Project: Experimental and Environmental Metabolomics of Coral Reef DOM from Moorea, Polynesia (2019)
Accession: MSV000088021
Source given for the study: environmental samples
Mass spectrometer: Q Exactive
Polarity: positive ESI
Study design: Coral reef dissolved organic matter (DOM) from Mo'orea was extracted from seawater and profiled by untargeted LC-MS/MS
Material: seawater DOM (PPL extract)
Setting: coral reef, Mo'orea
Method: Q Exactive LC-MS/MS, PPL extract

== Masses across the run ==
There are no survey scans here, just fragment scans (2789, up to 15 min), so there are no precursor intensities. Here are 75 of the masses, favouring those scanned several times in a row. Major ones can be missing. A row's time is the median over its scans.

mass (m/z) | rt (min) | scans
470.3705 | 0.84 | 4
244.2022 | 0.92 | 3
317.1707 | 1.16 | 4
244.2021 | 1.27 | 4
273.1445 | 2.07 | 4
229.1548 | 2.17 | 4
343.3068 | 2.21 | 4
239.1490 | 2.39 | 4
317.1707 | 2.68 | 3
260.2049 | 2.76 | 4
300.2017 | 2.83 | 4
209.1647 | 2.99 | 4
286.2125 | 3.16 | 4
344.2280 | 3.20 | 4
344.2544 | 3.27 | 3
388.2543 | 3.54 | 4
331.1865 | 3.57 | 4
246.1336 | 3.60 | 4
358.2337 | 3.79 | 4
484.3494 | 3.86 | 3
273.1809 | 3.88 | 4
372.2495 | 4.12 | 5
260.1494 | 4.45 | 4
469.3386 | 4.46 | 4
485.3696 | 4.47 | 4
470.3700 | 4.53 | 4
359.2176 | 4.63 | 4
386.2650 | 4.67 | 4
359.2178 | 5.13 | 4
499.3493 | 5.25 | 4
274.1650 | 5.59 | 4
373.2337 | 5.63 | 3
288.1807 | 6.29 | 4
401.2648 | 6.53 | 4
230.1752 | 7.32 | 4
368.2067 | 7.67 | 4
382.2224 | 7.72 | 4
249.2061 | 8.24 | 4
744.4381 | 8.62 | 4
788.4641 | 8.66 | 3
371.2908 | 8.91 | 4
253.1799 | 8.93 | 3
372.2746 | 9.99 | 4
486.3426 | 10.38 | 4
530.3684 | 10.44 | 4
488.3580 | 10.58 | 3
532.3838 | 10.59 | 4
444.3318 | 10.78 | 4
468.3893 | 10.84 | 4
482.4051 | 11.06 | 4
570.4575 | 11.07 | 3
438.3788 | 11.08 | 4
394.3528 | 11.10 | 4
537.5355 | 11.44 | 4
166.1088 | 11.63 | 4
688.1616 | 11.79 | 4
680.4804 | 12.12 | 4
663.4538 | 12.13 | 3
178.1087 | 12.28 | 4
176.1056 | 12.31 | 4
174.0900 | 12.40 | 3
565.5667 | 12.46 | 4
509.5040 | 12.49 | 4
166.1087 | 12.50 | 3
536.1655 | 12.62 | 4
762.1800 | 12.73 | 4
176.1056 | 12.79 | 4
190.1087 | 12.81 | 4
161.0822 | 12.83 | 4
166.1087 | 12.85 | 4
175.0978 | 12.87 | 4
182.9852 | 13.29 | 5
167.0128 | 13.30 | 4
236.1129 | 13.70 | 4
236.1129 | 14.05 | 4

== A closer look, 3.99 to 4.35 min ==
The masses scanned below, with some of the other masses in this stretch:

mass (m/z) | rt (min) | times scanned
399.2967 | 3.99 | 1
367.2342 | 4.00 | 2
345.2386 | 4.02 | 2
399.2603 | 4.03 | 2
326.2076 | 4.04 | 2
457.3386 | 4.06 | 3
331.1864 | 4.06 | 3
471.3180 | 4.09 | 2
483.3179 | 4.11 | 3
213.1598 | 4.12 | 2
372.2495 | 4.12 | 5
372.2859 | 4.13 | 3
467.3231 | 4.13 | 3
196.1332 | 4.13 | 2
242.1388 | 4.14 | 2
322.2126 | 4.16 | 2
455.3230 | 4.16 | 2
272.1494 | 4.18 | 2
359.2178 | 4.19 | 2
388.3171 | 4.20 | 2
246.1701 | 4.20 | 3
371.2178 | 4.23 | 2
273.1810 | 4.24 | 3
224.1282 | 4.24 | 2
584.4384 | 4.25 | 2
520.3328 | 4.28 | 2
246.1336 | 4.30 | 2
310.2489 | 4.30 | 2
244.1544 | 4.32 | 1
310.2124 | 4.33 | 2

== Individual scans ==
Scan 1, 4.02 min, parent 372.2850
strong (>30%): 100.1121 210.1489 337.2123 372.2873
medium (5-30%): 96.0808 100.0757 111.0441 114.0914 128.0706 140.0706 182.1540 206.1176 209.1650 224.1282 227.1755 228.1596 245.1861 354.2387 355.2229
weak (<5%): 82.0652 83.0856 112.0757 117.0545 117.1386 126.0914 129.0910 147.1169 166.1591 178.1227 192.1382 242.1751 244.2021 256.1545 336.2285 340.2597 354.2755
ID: Tentative composition C19H38N3O4+.
Annotated peaks:
96.0808 C6H10N+
100.0757 C5H10NO+
100.1121 C6H14N+
111.0441 C6H7O2+
114.0914 C6H12NO+
128.0706 C6H10NO2+
129.0910 C7H13O2+
140.0706 C7H10NO2+
182.1540 C11H20NO+
209.1650 C12H21N2O+
210.1489 C12H20NO2+
227.1755 C12H23N2O2+
228.1596 C12H22NO3+
245.1861 C12H25N2O3+
256.1545 C13H22NO4+
372.2873 precursor

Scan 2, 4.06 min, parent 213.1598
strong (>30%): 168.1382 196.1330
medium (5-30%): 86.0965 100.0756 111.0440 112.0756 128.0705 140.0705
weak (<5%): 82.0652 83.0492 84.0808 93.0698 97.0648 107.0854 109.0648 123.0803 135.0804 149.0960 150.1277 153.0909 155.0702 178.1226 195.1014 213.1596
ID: Ion formula C11H21N2O2+; adduct and structure open.
Annotated peaks:
86.0965 C5H12N+
100.0756 C5H10NO+
111.0440 C6H7O2+
112.0756 C6H10NO+
128.0705 C6H10NO2+ (C5H11N lost)
140.0705 C7H10NO2+ (C4H11N lost)
168.1382 C10H18NO+ (CH3NO lost)
196.1330 C11H18NO2+ (NH3 lost)
213.1596 precursor

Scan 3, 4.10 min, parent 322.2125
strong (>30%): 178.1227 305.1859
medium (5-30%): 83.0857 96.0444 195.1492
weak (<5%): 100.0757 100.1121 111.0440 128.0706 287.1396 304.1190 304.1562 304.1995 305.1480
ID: Tentative composition C17H28N3O3+.
Annotated peaks:
83.0857 C6H11+
96.0444 C5H6NO+
178.1227 C11H16NO+
195.1492 C11H19N2O+
305.1859 C17H25N2O3+ (NH3 lost)

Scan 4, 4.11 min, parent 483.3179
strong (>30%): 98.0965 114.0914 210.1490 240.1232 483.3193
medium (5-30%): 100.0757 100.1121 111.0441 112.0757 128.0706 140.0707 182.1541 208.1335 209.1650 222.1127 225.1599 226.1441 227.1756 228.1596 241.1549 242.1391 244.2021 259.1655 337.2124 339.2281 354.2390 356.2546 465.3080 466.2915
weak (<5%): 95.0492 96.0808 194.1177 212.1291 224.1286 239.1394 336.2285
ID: Ion C24H43N4O6+, likely [M+H]+ of C24H42N4O6; structure open.
Annotated peaks:
95.0492 C6H7O+
98.0965 C6H12N+
100.0757 C5H10NO+
100.1121 C6H14N+
111.0441 C6H7O2+
112.0757 C6H10NO+
114.0914 C6H12NO+
128.0706 C6H10NO2+
140.0707 C7H10NO2+
182.1541 C11H20NO+
194.1177 C11H16NO2+
208.1335 C12H18NO2+
209.1650 C12H21N2O+
210.1490 C12H20NO2+
222.1127 C12H16NO3+
225.1599 C12H21N2O2+
226.1441 C12H20NO3+
227.1756 C12H23N2O2+
228.1596 C12H22NO3+
240.1232 C12H18NO4+
241.1549 C12H21N2O3+
242.1391 C12H20NO4+
244.2021 C12H26N3O2+
259.1655 C12H23N2O4+
336.2285 C18H30N3O3+
337.2124 C18H29N2O4+
339.2281 C18H31N2O4+
354.2390 C18H32N3O4+
356.2546 C18H34N3O4+
465.3080 C24H41N4O5+ (H2O lost)
466.2915 C24H40N3O6+ (NH3 lost)
483.3193 precursor

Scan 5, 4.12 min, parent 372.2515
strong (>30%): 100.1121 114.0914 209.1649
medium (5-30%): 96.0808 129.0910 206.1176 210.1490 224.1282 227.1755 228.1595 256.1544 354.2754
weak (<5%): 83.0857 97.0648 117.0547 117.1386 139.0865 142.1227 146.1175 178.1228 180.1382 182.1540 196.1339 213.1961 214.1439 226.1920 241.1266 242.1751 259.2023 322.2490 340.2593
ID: Small ions: 129.0910 C7H13O2+, 114.0914 C6H12NO+, 100.1121 C6H14N+, 96.0808 C6H10N+.

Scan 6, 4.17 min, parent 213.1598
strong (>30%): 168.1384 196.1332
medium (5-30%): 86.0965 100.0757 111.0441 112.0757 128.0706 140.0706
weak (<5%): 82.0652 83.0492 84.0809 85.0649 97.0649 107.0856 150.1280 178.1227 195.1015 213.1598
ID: Ion formula C11H21N2O2+; adduct and structure open.
Annotated peaks:
86.0965 C5H12N+
100.0757 C5H10NO+
111.0441 C6H7O2+
112.0757 C6H10NO+
128.0706 C6H10NO2+ (C5H11N lost)
140.0706 C7H10NO2+ (C4H11N lost)
168.1384 C10H18NO+ (CH3NO lost)
196.1332 C11H18NO2+ (NH3 lost)
213.1598 precursor

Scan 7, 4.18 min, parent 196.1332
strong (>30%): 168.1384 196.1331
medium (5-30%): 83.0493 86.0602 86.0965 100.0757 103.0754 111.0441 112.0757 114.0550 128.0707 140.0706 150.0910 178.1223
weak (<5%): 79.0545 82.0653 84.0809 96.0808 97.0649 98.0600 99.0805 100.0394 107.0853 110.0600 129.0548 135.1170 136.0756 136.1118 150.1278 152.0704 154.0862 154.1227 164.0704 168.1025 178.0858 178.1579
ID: Ion formula C11H18NO2+; adduct and structure open.
Annotated peaks:
83.0493 C5H7O+
86.0602 C4H8NO+
86.0965 C5H12N+
100.0757 C5H10NO+ (C6H8O lost)
103.0754 C5H11O2+ (C6H7N lost)
111.0441 C6H7O2+ (C5H11N lost)
112.0757 C6H10NO+ (C5H8O lost)
114.0550 C5H8NO2+ (C6H10 lost)
128.0707 C6H10NO2+ (C5H8 lost)
140.0706 C7H10NO2+ (C4H8 lost)
150.0910 C9H12NO+ (C2H6O lost)
168.1384 C10H18NO+ (CO lost)
178.1223 C11H16NO+ (H2O lost)
196.1331 precursor

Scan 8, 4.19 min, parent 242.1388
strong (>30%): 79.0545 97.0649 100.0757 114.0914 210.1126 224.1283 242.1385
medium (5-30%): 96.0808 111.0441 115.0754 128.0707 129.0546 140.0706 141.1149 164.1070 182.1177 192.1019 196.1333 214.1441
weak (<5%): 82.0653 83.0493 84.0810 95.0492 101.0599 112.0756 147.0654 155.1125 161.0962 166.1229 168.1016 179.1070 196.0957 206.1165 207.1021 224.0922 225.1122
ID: Ion formula C12H20NO4+; adduct and structure open.
Annotated peaks:
79.0545 C6H7+
83.0493 C5H7O+
84.0810 C5H10N+
96.0808 C6H10N+
97.0649 C6H9O+
100.0757 C5H10NO+
101.0599 C5H9O2+
111.0441 C6H7O2+
112.0756 C6H10NO+
114.0914 C6H12NO+
115.0754 C6H11O2+
128.0707 C6H10NO2+
129.0546 C6H9O3+
140.0706 C7H10NO2+
164.1070 C10H14NO+ (C2H6O3 lost)
182.1177 C10H16NO2+ (C2H4O2 lost)
192.1019 C11H14NO2+
196.1333 C11H18NO2+ (CH2O2 lost)
207.1021 C12H15O3+ (H2O + NH3 lost)
210.1126 C11H16NO3+ (CH4O lost)
214.1441 C11H20NO3+ (CO lost)
224.1283 C12H18NO3+ (H2O lost)
225.1122 C12H17O4+ (NH3 lost)
242.1385 precursor

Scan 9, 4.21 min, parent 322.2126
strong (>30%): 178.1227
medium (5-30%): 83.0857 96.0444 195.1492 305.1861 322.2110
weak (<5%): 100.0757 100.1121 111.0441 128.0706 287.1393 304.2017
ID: Tentative composition C17H28N3O3+.
Annotated peaks:
83.0857 C6H11+
96.0444 C5H6NO+
178.1227 C11H16NO+
195.1492 C11H19N2O+
305.1861 C17H25N2O3+ (NH3 lost)
322.2110 precursor

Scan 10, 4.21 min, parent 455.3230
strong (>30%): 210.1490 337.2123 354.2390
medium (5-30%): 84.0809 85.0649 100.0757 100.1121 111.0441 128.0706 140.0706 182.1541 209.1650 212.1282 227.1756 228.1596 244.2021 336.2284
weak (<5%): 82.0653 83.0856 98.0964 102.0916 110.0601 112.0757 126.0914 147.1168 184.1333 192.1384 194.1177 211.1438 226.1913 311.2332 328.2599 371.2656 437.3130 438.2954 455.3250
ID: Ion C23H43N4O5+, likely [M+H]+ of C23H42N4O5; structure open.
Annotated peaks:
84.0809 C5H10N+
85.0649 C5H9O+
100.0757 C5H10NO+
100.1121 C6H14N+
111.0441 C6H7O2+
128.0706 C6H10NO2+
140.0706 C7H10NO2+
182.1541 C11H20NO+
184.1333 C10H18NO2+
209.1650 C12H21N2O+
210.1490 C12H20NO2+
212.1282 C11H18NO3+
227.1756 C12H23N2O2+
228.1596 C12H22NO3+
244.2021 C12H26N3O2+
336.2284 C18H30N3O3+
337.2123 C18H29N2O4+
354.2390 C18H32N3O4+
455.3250 precursor

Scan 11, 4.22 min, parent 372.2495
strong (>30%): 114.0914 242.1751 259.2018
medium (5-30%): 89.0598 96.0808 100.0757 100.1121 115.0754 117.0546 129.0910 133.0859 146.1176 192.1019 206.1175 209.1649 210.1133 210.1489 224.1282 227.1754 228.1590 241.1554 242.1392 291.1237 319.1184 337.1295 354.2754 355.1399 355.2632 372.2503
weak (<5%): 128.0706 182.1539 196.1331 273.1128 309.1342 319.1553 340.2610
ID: Ion C18H34N3O5+, likely [M+H]+ of C18H33N3O5; structure open.
Annotated peaks:
96.0808 C6H10N+
100.0757 C5H10NO+
100.1121 C6H14N+
114.0914 C6H12NO+
115.0754 C6H11O2+
117.0546 C5H9O3+
128.0706 C6H10NO2+
129.0910 C7H13O2+
146.1176 C7H16NO2+
192.1019 C11H14NO2+
196.1331 C11H18NO2+
209.1649 C12H21N2O+
210.1133 C11H16NO3+
210.1489 C12H20NO2+
224.1282 C12H18NO3+
227.1754 C12H23N2O2+
228.1590 C12H22NO3+
241.1554 C12H21N2O3+
242.1392 C12H20NO4+
242.1751 C13H24NO3+
259.2018 C13H27N2O3+
372.2503 precursor

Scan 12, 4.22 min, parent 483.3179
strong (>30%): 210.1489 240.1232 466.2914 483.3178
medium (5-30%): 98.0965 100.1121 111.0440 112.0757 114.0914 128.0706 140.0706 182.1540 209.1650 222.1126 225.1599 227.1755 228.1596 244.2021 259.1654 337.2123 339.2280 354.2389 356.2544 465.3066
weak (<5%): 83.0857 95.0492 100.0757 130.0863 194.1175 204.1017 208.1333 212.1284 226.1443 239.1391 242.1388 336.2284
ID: Ion C24H43N4O6+, likely [M+H]+ of C24H42N4O6; structure open.
Annotated peaks:
95.0492 C6H7O+
98.0965 C6H12N+
100.0757 C5H10NO+
100.1121 C6H14N+
111.0440 C6H7O2+
112.0757 C6H10NO+
114.0914 C6H12NO+
128.0706 C6H10NO2+
140.0706 C7H10NO2+
182.1540 C11H20NO+
194.1175 C11H16NO2+
208.1333 C12H18NO2+
209.1650 C12H21N2O+
210.1489 C12H20NO2+
222.1126 C12H16NO3+
225.1599 C12H21N2O2+
227.1755 C12H23N2O2+
228.1596 C12H22NO3+
239.1391 C12H19N2O3+
240.1232 C12H18NO4+
244.2021 C12H26N3O2+
259.1654 C12H23N2O4+
336.2284 C18H30N3O3+
337.2123 C18H29N2O4+
339.2280 C18H31N2O4+
354.2389 C18H32N3O4+
356.2544 C18H34N3O4+
465.3066 C24H41N4O5+ (H2O lost)
466.2914 C24H40N3O6+ (NH3 lost)
483.3178 precursor

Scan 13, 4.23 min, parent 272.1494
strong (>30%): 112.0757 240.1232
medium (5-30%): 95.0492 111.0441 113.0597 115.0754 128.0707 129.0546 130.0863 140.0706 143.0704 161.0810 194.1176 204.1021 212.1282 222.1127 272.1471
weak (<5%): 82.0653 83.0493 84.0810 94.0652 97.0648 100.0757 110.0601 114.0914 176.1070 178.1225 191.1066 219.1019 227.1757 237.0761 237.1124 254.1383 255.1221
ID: Ion formula C13H22NO5+; adduct and structure open.
Annotated peaks:
83.0493 C5H7O+
95.0492 C6H7O+
100.0757 C5H10NO+
111.0441 C6H7O2+
112.0757 C6H10NO+
113.0597 C6H9O2+
115.0754 C6H11O2+
128.0707 C6H10NO2+
129.0546 C6H9O3+
130.0863 C6H12NO2+
140.0706 C7H10NO2+
143.0704 C7H11O3+
161.0810 C7H13O4+
194.1176 C11H16NO2+ (C2H6O3 lost)
204.1021 C12H14NO2+
212.1282 C11H18NO3+ (C2H4O2 lost)
222.1127 C12H16NO3+
240.1232 C12H18NO4+ (CH4O lost)
272.1471 precursor

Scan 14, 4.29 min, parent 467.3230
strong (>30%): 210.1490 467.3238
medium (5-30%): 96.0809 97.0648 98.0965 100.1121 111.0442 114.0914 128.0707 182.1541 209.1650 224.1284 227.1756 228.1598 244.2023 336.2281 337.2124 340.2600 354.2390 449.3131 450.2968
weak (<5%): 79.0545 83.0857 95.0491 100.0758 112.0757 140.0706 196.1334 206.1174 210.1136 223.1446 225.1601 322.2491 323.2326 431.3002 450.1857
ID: Ion formula C24H43N4O5+; adduct and structure open.
Annotated peaks:
79.0545 C6H7+
96.0809 C6H10N+
97.0648 C6H9O+
98.0965 C6H12N+
100.0758 C5H10NO+
100.1121 C6H14N+
111.0442 C6H7O2+
114.0914 C6H12NO+
128.0707 C6H10NO2+
140.0706 C7H10NO2+
182.1541 C11H20NO+
196.1334 C11H18NO2+
209.1650 C12H21N2O+
210.1490 C12H20NO2+
223.1446 C12H19N2O2+
224.1284 C12H18NO3+
227.1756 C12H23N2O2+
228.1598 C12H22NO3+
244.2023 C12H26N3O2+
323.2326 C18H31N2O3+
336.2281 C18H30N3O3+
337.2124 C18H29N2O4+
340.2600 C18H34N3O3+
354.2390 C18H32N3O4+
449.3131 C24H41N4O4+ (H2O lost)
450.2968 C24H40N3O5+ (NH3 lost)
467.3238 precursor

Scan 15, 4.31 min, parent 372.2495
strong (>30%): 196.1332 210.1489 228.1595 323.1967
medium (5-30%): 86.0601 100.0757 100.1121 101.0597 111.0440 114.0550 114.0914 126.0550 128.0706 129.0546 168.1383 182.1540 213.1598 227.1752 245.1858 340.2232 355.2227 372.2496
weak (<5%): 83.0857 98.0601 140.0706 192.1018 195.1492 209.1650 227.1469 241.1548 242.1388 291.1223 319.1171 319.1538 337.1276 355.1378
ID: Ion C18H34N3O5+, likely [M+H]+ of C18H33N3O5; structure open.
Annotated peaks:
83.0857 C6H11+
86.0601 C4H8NO+
100.0757 C5H10NO+
100.1121 C6H14N+
101.0597 C5H9O2+
111.0440 C6H7O2+
114.0550 C5H8NO2+
114.0914 C6H12NO+
126.0550 C6H8NO2+
128.0706 C6H10NO2+
129.0546 C6H9O3+
168.1383 C10H18NO+
182.1540 C11H20NO+
196.1332 C11H18NO2+
210.1489 C12H20NO2+
213.1598 C11H21N2O2+
227.1752 C12H23N2O2+
228.1595 C12H22NO3+
245.1858 C12H25N2O3+
323.1967 C17H27N2O4+
340.2232 C17H30N3O4+ (CH4O lost)
355.2227 C18H31N2O5+ (NH3 lost)
372.2496 precursor

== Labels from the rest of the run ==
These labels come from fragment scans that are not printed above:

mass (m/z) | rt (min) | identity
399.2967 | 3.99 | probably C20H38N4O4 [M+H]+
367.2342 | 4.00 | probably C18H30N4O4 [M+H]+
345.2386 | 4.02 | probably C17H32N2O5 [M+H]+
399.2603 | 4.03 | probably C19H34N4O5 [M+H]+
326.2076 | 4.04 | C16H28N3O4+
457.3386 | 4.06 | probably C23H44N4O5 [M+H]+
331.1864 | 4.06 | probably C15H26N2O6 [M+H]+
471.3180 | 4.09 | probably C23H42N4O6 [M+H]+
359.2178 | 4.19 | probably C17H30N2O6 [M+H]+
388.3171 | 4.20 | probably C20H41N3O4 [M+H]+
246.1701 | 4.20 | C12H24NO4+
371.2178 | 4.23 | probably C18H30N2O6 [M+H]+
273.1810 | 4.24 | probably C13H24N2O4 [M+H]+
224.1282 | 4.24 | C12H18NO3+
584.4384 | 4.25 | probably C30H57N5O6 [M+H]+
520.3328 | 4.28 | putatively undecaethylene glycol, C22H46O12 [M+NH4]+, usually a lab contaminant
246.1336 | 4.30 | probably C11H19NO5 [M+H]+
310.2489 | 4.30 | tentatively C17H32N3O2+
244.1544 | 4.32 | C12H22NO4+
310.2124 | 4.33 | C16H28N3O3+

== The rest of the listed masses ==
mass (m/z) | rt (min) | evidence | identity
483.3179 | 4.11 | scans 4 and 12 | probably C24H42N4O6 [M+H]+
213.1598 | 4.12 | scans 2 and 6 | C11H21N2O2+
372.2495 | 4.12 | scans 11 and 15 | probably C18H33N3O5 [M+H]+
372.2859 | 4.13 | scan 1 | tentatively C19H38N3O4+
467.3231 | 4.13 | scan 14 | C24H43N4O5+
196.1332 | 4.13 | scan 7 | C11H18NO2+
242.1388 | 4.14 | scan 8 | C12H20NO4+
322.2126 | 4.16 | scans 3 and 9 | tentatively C17H28N3O3+
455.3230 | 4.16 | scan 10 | probably C23H42N4O5 [M+H]+
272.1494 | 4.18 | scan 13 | C13H22NO5+